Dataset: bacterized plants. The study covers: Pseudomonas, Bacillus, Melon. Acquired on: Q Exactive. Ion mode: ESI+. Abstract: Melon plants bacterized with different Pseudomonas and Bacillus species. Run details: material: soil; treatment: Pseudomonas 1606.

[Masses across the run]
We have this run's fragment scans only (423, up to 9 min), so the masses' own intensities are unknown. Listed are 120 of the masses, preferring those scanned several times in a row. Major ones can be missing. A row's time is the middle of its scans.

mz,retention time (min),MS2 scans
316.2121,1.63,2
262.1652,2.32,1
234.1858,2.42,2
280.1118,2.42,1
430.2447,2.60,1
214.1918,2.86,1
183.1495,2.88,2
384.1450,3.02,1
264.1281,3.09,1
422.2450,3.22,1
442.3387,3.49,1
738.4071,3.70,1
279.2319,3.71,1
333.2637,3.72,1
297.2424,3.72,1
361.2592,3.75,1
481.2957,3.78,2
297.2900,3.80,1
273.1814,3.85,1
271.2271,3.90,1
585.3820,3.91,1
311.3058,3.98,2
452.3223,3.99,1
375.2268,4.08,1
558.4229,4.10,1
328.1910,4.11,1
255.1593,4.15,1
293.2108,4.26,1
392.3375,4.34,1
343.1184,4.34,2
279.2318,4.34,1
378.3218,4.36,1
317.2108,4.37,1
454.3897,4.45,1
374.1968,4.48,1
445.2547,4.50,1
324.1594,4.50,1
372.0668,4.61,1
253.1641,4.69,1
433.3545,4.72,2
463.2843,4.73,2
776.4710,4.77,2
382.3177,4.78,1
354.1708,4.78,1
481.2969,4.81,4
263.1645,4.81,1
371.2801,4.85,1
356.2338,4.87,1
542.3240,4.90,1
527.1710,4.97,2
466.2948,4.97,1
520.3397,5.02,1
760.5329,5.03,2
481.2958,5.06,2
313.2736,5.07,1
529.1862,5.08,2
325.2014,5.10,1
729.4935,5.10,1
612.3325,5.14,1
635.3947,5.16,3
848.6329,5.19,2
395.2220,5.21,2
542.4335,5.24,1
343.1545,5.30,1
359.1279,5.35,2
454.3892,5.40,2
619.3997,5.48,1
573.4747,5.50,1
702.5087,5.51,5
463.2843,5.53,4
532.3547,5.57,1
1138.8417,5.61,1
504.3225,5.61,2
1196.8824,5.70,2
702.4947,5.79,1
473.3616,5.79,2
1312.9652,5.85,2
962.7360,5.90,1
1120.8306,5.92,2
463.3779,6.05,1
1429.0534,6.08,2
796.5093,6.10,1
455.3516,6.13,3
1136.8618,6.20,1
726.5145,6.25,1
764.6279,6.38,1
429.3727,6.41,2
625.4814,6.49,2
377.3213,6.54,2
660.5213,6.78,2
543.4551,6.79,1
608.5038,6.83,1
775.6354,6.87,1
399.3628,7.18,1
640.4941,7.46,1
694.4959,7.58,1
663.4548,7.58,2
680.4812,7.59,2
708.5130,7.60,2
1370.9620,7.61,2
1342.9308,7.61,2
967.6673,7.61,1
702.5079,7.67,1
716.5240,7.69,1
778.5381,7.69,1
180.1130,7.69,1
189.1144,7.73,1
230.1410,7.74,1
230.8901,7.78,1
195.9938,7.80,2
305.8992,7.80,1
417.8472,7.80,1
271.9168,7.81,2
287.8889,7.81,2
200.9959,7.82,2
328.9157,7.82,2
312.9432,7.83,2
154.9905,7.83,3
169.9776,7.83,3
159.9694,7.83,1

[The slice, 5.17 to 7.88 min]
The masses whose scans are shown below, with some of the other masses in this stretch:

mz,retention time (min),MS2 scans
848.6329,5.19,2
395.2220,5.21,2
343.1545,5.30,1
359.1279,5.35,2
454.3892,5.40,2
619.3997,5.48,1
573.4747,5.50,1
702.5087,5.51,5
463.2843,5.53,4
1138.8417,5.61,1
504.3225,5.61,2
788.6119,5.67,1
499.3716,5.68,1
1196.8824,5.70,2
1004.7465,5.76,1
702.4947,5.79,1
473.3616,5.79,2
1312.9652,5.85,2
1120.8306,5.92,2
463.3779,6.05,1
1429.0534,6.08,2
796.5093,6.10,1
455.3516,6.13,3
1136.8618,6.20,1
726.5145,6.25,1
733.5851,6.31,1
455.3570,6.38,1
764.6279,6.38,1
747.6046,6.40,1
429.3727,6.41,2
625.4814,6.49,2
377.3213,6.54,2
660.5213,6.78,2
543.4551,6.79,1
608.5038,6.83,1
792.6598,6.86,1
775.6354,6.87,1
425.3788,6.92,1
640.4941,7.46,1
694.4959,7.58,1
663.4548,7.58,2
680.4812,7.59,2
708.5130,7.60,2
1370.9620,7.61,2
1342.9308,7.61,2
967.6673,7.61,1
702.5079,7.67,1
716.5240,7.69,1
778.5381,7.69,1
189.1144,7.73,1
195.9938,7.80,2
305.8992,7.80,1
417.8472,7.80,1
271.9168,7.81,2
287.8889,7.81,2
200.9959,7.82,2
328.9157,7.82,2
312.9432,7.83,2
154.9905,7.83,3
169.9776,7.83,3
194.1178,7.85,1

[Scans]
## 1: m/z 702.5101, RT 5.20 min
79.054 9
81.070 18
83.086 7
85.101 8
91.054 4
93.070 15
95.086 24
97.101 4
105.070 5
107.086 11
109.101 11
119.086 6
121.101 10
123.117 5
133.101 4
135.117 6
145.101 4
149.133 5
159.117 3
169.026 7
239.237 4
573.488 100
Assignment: Tentatively CCC=CCC=CCC=CCCCCCCCC(=O)OC(COC(=O)CCCCCCCCCCCCCCC)COP(=O)(O)OC or a related isomer (C38H69O8P, [M+NH4]+). Likely class: Glycerophospholipids.
Annotated peaks:
79.054: C6H7+
81.070: C6H9+
83.086: C6H11+
85.101: C6H13+
93.070: C7H9+
95.086: C7H11+
97.101: C7H13+
105.070: C8H9+
107.086: C8H11+
109.101: C8H13+
119.086: C9H11+
121.101: C9H13+
123.117: C9H15+
133.101: C10H13+
135.117: C10H15+
145.101: C11H13+
149.133: C11H17+
169.026: C4H10O5P+
573.488: C37H65O4+

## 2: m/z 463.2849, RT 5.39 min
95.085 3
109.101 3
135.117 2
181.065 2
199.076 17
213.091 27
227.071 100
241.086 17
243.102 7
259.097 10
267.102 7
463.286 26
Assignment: Tentative formulas, best first: C30H39O4+ 0.79. If right, neutral C30H38O4, [M+H]+. If C30H39O4+: fragments: 267.102 C17H15O3+, 259.097 C15H15O4+, 243.102 C15H15O3+, 241.086 C15H13O3+, 227.071 C14H11O3+, 213.091 C14H13O2+, 199.076 C13H11O2+.

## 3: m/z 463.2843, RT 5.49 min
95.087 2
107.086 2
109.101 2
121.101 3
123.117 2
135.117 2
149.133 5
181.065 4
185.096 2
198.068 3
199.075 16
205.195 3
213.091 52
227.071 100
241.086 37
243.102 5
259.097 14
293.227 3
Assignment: Tentative formulas, best first: C30H39O4+ 0.75; C22H43N2O6S+ 0.21. If right, neutral C30H38O4, [M+H]+. If C30H39O4+: assigned product ions: 259.097 C15H15O4+, 243.102 C15H15O3+, 241.086 C15H13O3+, 227.071 C14H11O3+, 213.091 C14H13O2+, 199.075 C13H11O2+, 149.133 C11H17+.

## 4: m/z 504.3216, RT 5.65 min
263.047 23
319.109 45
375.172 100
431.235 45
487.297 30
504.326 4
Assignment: [M+NH4]+ of C29H43O4P; best candidate, uncertain: CC(C)(C)c1cc2c(c(C(C)(C)C)c1)OP(=O)(O)Oc1c(cc(C(C)(C)C)cc1C(C)(C)C)C2.
Candidates for C29H43O4P [M+NH4]+, with the chance of each:
CC(C)(C)c1cc2c(c(C(C)(C)C)c1)OP(=O)(O)Oc1c(cc(C(C)(C)C)cc1C(C)(C)C)C2 (0.63)
something else (0.37)
Annotated peaks:
263.047: C13H12O4P+
319.109: C17H20O4P+
375.172: C21H28O4P+
431.235: C25H36O4P+ (loss of C4H11N)
487.297: C29H44O4P+ (loss of NH3)
504.326: precursor

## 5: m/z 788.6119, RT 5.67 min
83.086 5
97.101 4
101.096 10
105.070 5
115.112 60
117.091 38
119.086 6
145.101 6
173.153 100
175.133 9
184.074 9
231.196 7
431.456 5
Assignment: Ion C40H86NO13+, likely [M+NH4]+ of C40H82O13; structure open. Likely class: Organooxygen compounds.
Candidates for C40H82O13 [M+NH4]+, with the chance of each:
CCCCOCC(C)OCC(C)OCC(C)OCC(C)OCC(C)OCC(C)OCC(C)OCC(C)OCC(C)OCC(C)OCC(C)OCC(C)O (0.49)
CCCCOC(C)COC(C)COC(C)COC(C)COC(C)COC(C)COC(C)COC(C)COC(C)COC(C)COC(C)COC(C)CO (0.15)
something else (0.36)
Annotated peaks:
83.086: C6H11+
97.101: C7H13+
101.096: C6H13O+
105.070: C8H9+
115.112: C7H15O+
117.091: C6H13O2+
119.086: C9H11+
145.101: C11H13+
173.153: C10H21O2+
175.133: C9H19O3+
231.196: C13H27O3+

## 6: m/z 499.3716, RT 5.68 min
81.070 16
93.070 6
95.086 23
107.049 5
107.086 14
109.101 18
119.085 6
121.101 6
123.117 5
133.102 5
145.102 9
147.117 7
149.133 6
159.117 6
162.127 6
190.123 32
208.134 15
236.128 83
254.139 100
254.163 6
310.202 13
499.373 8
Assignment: Tentative composition C27H51N2O6+.
Annotated peaks:
81.070: C6H9+
93.070: C7H9+
95.086: C7H11+
107.049: C7H7O+
107.086: C8H11+
109.101: C8H13+
119.085: C9H11+
121.101: C9H13+
123.117: C9H15+
133.102: C10H13+
145.102: C11H13+
147.117: C11H15+
149.133: C11H17+
159.117: C12H15+
162.127: C11H16N+
190.123: C12H16NO+
208.134: C12H18NO2+
236.128: C13H18NO3+
254.139: C13H20NO4+
310.202: C17H28NO4+
499.373: precursor

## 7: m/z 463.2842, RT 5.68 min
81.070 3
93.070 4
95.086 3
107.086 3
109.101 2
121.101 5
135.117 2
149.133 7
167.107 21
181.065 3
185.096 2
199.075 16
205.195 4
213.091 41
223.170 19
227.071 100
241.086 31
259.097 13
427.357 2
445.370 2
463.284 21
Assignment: Reads as siloxane background ion. This scan alone may not settle the call.

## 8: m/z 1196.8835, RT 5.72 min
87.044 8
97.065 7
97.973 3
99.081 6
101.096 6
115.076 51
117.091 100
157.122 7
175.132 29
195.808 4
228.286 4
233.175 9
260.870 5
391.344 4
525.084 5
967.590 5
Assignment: [M+NH4]+ of C60H122O21; best candidate, uncertain: CC(O)COC(C)COC(C)COC(C)COC(C)COC(C)COC(C)COC(C)COC(C)COC(C)COC(C)COC(C)COC(C)COC(C)COC(C)COC(C)COC(C)COC(C)COC(C)COC(C)CO.
Candidates for C60H122O21 [M+NH4]+, with the chance of each:
CC(O)COC(C)COC(C)COC(C)COC(C)COC(C)COC(C)COC(C)COC(C)COC(C)COC(C)COC(C)COC(C)COC(C)COC(C)COC(C)COC(C)COC(C)COC(C)COC(C)CO (0.64)
something else (0.36)
Annotated peaks:
87.044: C4H7O2+
97.065: C6H9O+
99.081: C6H11O+
101.096: C6H13O+
115.076: C6H11O2+
117.091: C6H13O2+
157.122: C9H17O2+
175.132: C9H19O3+
233.175: C12H25O4+
391.344: C22H47O5+

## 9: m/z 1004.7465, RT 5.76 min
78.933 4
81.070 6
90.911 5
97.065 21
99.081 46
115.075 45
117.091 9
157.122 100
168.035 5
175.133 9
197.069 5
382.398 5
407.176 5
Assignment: Tentative composition C64H98N3O6+. Another ion of the same compound would help confirm this.
Annotated peaks:
81.070: C6H9+
97.065: C6H9O+
99.081: C6H11O+
115.075: C6H11O2+
117.091: C6H13O2+
157.122: C9H17O2+
175.133: C9H19O3+
407.176: C27H23N2O2+

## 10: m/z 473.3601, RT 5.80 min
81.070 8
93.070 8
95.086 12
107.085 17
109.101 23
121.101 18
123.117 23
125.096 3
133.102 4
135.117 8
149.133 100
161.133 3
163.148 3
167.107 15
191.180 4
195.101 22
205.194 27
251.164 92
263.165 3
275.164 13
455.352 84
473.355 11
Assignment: Ion C30H49O4+, likely [M+H]+ of C30H48O4; structure open.
Annotated peaks:
81.070: C6H9+
93.070: C7H9+
95.086: C7H11+
107.085: C8H11+
109.101: C8H13+
121.101: C9H13+
123.117: C9H15+
133.102: C10H13+
135.117: C10H15+
149.133: C11H17+
167.107: C10H15O2+
191.180: C14H23+
195.101: C11H15O3+
205.194: C15H25+
251.164: C15H23O3+
275.164: C17H23O3+
455.352: C30H47O3+ (loss of H2O)

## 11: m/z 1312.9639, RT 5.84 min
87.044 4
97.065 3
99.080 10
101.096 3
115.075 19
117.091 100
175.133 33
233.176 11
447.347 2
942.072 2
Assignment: [M+NH4]+ of C66H134O23; best candidate, uncertain: CC(O)COC(C)COC(C)COC(C)COC(C)COC(C)COC(C)COC(C)COC(C)COC(C)COC(C)COC(C)COC(C)COC(C)COC(C)COC(C)COC(C)COC(C)COC(C)COC(C)COC(C)COC(C)CO.
Candidates for C66H134O23 [M+NH4]+, with the chance of each:
CC(O)COC(C)COC(C)COC(C)COC(C)COC(C)COC(C)COC(C)COC(C)COC(C)COC(C)COC(C)COC(C)COC(C)COC(C)COC(C)COC(C)COC(C)COC(C)COC(C)COC(C)COC(C)CO (0.62)
something else (0.38)
Annotated peaks:
99.080: C6H11O+
115.075: C6H11O2+
117.091: C6H13O2+
175.133: C9H19O3+
233.176: C12H25O4+

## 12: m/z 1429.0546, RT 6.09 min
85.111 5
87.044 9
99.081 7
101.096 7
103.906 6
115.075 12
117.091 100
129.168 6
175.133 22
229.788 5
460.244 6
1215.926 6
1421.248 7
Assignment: [M+NH4]+ of C72H146O25; best candidate, uncertain: CC(O)COC(C)COC(C)COC(C)COC(C)COC(C)COC(C)COC(C)COC(C)COC(C)COC(C)COC(C)COC(C)COC(C)COC(C)COC(C)COC(C)COC(C)COC(C)COC(C)COC(C)COC(C)COC(C)COC(C)CO.
Candidates for C72H146O25 [M+NH4]+, with the chance of each:
CC(O)COC(C)COC(C)COC(C)COC(C)COC(C)COC(C)COC(C)COC(C)COC(C)COC(C)COC(C)COC(C)COC(C)COC(C)COC(C)COC(C)COC(C)COC(C)COC(C)COC(C)COC(C)COC(C)COC(C)CO (0.61)
something else (0.39)
Annotated peaks:
87.044: C4H7O2+
99.081: C6H11O+
101.096: C6H13O+
115.075: C6H11O2+
117.091: C6H13O2+
175.133: C9H19O3+

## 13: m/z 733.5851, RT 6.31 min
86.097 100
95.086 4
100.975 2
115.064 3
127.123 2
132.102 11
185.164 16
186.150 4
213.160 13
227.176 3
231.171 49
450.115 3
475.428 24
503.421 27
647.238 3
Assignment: Ion C42H77N4O6+, likely [M+H]+ of C42H76N4O6; structure open.
Annotated peaks:
86.097: C5H12N+
132.102: C6H14NO2+
185.164: C10H21N2O+
186.150: C10H20NO2+
213.160: C11H21N2O2+
231.171: C11H23N2O3+
475.428: C30H55N2O2+
503.421: C31H55N2O3+

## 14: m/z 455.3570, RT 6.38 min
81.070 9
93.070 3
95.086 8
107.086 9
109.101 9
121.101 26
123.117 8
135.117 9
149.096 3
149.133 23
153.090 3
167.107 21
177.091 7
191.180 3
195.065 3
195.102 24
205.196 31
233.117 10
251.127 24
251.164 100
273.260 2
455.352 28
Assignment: Small ions: 149.133 C11H17+, 135.117 C10H15+, 123.117 C9H15+, 121.101 C9H13+, 109.101 C8H13+, 107.086 C8H11+, 95.086 C7H11+, 81.070 C6H9+. Tentative formulas, best first: C27H51O3S+ 0.11.

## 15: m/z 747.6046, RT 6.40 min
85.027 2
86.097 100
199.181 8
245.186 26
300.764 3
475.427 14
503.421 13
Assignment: Small ions: 86.097 C5H12N+. Possible markers: 86.097 (leucine or isoleucine immonium). Tentative formulas, best first: C41H84N2O7P+ 0.16.

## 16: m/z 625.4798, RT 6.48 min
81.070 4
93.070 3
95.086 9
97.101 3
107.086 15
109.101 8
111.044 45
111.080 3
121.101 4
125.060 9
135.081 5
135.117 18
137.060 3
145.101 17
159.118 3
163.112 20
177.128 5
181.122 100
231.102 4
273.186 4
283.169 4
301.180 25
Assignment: Small ions: 145.101 C11H13+, 135.117 C10H15+, 109.101 C8H13+, 107.086 C8H11+, 95.086 C7H11+. Tentative formulas, best first: C35H65N2O7+ 0.19; C40H65O5+ 0.09.

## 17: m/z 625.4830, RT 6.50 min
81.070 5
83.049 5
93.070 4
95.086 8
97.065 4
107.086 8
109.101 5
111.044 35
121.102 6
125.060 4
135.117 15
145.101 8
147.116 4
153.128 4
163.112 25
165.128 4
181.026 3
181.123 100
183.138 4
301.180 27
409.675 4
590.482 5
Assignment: Small ions: 145.101 C11H13+, 135.117 C10H15+, 121.102 C9H13+, 109.101 C8H13+, 107.086 C8H11+, 95.086 C7H11+, 81.070 C6H9+. Tentative formulas, best first: C40H65O5+ 0.49.

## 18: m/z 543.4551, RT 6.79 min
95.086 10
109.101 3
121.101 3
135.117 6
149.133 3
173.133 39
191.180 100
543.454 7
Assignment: Small ions: 173.133 C13H17+, 135.117 C10H15+, 95.086 C7H11+. Tentative formulas, best first: C39H59O+ 0.40; C31H63N2O3S+ 0.19; C34H59N2O3+ 0.12.

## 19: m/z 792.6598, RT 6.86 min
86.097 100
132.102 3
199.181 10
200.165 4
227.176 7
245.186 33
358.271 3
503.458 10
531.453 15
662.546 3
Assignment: Tentative composition C45H86N5O6+. Another ion of the same compound would help confirm this.
Annotated peaks:
86.097: C5H12N+
199.181: C11H23N2O+
200.165: C11H22NO2+
227.176: C12H23N2O2+
245.186: C12H25N2O3+
503.458: C32H59N2O2+
531.453: C33H59N2O3+

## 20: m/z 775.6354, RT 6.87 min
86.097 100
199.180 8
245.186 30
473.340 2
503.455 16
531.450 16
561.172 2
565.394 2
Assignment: Ion C45H83N4O6+, likely [M+H]+ of C45H82N4O6; structure open.
Annotated peaks:
86.097: C5H12N+
199.180: C11H23N2O+
245.186: C12H25N2O3+

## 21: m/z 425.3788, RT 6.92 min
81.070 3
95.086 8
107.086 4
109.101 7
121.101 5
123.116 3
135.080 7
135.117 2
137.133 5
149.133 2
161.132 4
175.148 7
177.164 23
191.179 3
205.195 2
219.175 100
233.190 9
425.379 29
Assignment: Ion C30H49O+, likely [M+H]+ of C30H48O; structure open. Likely class: Prenol lipids.
Candidates for C30H48O [M+H]+, with the chance of each:
Olean-12-en-11-one, CC1(C)CCC2(C)CCC3(C)C(=CC(=O)C4C5(C)CCCC(C)(C)C5CCC43C)C2C1 (0.24)
CC1CCC2(C)CCC3(C)C(=CC(=O)C4C5(C)CCCC(C)(C)C5CCC43C)C2C1C (0.11)
CC(C)C1=C2CCC3(C)C(CCC4C5(C)CCCC(C)(C)C5CCC43C)C2(C)CC1=O (0.06)
CC1CCC2(C)CCC3(C)C(=CC(=O)C4C5(C)CCC(C)C(C)C5CCC43C)C2C1C (0.04)
something else (0.55)
Annotated peaks:
95.086: C7H11+
107.086: C8H11+
109.101: C8H13+
121.101: C9H13+
135.080: C9H11O+
137.133: C10H17+
161.132: C12H17+
175.148: C13H19+
177.164: C13H21+
219.175: C15H23O+
233.190: C16H25O+
425.379: precursor

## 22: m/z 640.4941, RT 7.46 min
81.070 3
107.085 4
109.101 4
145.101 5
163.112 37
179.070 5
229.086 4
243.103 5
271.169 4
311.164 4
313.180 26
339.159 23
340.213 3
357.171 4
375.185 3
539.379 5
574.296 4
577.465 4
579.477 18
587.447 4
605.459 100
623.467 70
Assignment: Tentative composition C40H66NO5+.
Annotated peaks:
145.101: C11H13+
163.112: C11H15O+
179.070: C10H11O3+
229.086: C14H13O3+
243.103: C15H15O3+
311.164: C20H23O3+
313.180: C20H25O3+
339.159: C21H23O4+
577.465: C39H61O3+ (loss of CH5NO2)
579.477: C39H63O3+ (loss of CH3NO2)
587.447: C40H59O3+ (loss of 2 H2O + NH3)
605.459: C40H61O4+ (loss of H2O + NH3)
623.467: C40H63O5+ (loss of NH3)

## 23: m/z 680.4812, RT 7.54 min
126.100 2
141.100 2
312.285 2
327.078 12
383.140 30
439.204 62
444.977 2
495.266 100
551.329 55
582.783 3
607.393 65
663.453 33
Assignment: Likely Tris(2,4-di-tert-butylphenyl)phosphate, CC(C)(C)c1ccc(OP(=O)(Oc2ccc(C(C)(C)C)cc2C(C)(C)C)Oc2ccc(C(C)(C)C)cc2C(C)(C)C)c(C(C)(C)C)c1 (C42H63O4P, [M+NH4]+). Likely class: Organic phosphoric acids and derivatives.
Candidates for C42H63O4P [M+NH4]+, with the chance of each:
Tris(2,4-di-tert-butylphenyl)phosphate, CC(C)(C)c1ccc(OP(=O)(Oc2ccc(C(C)(C)C)cc2C(C)(C)C)Oc2ccc(C(C)(C)C)cc2C(C)(C)C)c(C(C)(C)C)c1 (0.84)
something else (0.16)
Annotated peaks:
327.078: C18H16O4P+
383.140: C22H24O4P+
439.204: C26H32O4P+
495.266: C30H40O4P+
551.329: C34H48O4P+
607.393: C38H56O4P+ (loss of C4H11N)
663.453: C42H64O4P+ (loss of NH3)

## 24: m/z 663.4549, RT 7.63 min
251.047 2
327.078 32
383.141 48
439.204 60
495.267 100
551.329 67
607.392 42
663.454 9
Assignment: Appears at about the same time as scan 23, and the two masses fit one molecule, C42H63O4P, as [M+NH4]+ there and [M+H]+ here. [M+H]+ of Tris(2,4-di-tert-butylphenyl)phosphate (C42H63O4P); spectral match. CC(C)(C)c1cc(C(C)(C)C)ccc1OP(=O)(Oc1ccc(C(C)(C)C)cc1C(C)(C)C)Oc1ccc(C(C)(C)C)cc1C(C)(C)C. (Organic acids and derivatives / Organic phosphoric acids and derivatives).
Annotated peaks:
383.141: C22H24O4P+
439.204: C26H32O4P+
495.267: C30H40O4P+
551.329: C34H48O4P+
607.392: C38H56O4P+ (loss of C4H8)
663.454: precursor

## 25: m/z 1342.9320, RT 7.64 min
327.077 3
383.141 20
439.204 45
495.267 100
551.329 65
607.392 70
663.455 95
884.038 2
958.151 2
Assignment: Elutes with scan 23, and together they fit one molecule, C42H63O4P, as [M+NH4]+ there and [2M+NH4]+ here. So this ion is probably C84H130NO8P2+.

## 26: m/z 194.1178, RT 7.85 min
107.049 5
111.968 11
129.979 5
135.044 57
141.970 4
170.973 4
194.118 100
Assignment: Ion formula C11H16NO2+; adduct and structure open. This scan alone may not settle the call.
Candidates for C11H16NO2 [M]+, with the chance of each:
(4-carboxyphenyl)methyl-trimethylazanium, C[N+](C)(C)Cc1ccc(C(=O)O)cc1 (0.33)
something else (0.67)
Annotated peaks:
107.049: C7H7O+ (loss of C4H9NO)
135.044: C8H7O2+ (loss of C3H9N)
194.118: precursor

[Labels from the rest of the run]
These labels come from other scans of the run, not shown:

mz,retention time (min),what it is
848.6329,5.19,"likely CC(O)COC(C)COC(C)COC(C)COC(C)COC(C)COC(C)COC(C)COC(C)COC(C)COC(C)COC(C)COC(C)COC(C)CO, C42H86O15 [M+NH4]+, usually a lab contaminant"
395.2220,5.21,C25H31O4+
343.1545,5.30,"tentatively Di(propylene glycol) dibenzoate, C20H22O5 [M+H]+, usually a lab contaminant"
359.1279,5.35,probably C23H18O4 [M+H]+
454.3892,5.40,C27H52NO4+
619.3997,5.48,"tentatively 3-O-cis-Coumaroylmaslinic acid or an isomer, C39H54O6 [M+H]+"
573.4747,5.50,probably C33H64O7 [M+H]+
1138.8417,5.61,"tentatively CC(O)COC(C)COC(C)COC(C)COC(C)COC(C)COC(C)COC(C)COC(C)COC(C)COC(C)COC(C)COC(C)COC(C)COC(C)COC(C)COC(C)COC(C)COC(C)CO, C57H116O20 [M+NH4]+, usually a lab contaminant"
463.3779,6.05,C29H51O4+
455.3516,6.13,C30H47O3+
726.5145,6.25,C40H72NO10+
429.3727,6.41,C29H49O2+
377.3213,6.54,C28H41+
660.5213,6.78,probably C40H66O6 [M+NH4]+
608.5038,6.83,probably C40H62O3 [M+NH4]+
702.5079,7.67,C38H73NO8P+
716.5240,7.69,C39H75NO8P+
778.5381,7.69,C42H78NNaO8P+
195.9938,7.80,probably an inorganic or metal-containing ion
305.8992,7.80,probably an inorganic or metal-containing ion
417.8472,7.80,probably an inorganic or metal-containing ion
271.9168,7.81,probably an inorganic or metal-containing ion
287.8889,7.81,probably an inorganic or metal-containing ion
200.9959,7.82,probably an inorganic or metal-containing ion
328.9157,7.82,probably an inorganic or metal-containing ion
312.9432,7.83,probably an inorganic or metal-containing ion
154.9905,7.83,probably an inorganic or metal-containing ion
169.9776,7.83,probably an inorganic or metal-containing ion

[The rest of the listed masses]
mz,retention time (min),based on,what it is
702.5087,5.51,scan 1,"tentatively CCC=CCC=CCC=CCCCCCCCC(=O)OC(COC(=O)CCCCCCCCCCCCCCC)COP(=O)(O)OC or an isomer, C38H69O8P [M+NH4]+"
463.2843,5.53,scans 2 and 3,unassigned
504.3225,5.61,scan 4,"tentatively CC(C)(C)c1cc2c(c(C(C)(C)C)c1)OP(=O)(O)Oc1c(cc(C(C)(C)C)cc1C(C)(C)C)C2, C29H43O4P [M+NH4]+, usually a lab contaminant"
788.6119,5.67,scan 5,probably C40H82O13 [M+NH4]+
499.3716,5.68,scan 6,tentatively C27H51N2O6+
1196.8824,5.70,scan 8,"tentatively CC(O)COC(C)COC(C)COC(C)COC(C)COC(C)COC(C)COC(C)COC(C)COC(C)COC(C)COC(C)COC(C)COC(C)COC(C)COC(C)COC(C)COC(C)COC(C)COC(C)CO, C60H122O21 [M+NH4]+, usually a lab contaminant"
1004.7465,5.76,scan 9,tentatively C64H98N3O6+
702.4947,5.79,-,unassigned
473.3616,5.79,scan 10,probably C30H48O4 [M+H]+
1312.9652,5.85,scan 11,"tentatively CC(O)COC(C)COC(C)COC(C)COC(C)COC(C)COC(C)COC(C)COC(C)COC(C)COC(C)COC(C)COC(C)COC(C)COC(C)COC(C)COC(C)COC(C)COC(C)COC(C)COC(C)COC(C)CO, C66H134O23 [M+NH4]+, usually a lab contaminant"
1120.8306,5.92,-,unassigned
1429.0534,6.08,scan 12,"tentatively CC(O)COC(C)COC(C)COC(C)COC(C)COC(C)COC(C)COC(C)COC(C)COC(C)COC(C)COC(C)COC(C)COC(C)COC(C)COC(C)COC(C)COC(C)COC(C)COC(C)COC(C)COC(C)COC(C)COC(C)CO, C72H146O25 [M+NH4]+, usually a lab contaminant"
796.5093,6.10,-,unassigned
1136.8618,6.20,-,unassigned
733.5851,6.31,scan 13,probably C42H76N4O6 [M+H]+
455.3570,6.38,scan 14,unassigned
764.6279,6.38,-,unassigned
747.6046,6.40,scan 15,unassigned
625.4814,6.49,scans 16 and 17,unassigned
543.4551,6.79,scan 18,unassigned
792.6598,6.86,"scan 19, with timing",probably [M+NH4]+ of the molecule that gives 775.6354 (C45H82N4O6)
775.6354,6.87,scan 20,probably C45H82N4O6 [M+H]+
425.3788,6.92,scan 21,probably C30H48O [M+H]+
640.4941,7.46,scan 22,tentatively C40H66NO5+
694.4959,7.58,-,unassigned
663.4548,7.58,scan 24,"putatively Tris(2,4-di-tert-butylphenyl)phosphate, C42H63O4P [M+H]+, usually a lab contaminant"
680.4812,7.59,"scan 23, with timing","probably [M+NH4]+ of the molecule that gives 663.4548 (putatively Tris(2,4-di-tert-butylphenyl)phosphate), usually a lab contaminant"
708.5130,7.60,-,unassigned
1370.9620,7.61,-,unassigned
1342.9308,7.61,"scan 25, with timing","probably [2M+NH4]+ of the molecule that gives 663.4548 (putatively Tris(2,4-di-tert-butylphenyl)phosphate), usually a lab contaminant"
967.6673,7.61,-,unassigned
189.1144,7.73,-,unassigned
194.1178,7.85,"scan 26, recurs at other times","probably C11H16NO2+ (perhaps background, or a peak's tail)"

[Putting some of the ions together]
- At 6.87 min, 2 masses probably come from one molecule, C45H82N4O6: 775.6354 [M+H]+ and 792.6598 [M+NH4]+.
- At 7.58 min, 3 masses probably come from one molecule, putatively Tris(2,4-di-tert-butylphenyl)phosphate (C42H63O4P), usually a lab contaminant: 663.4548 [M+H]+, 680.4812 [M+NH4]+ and 1342.9308 [2M+NH4]+.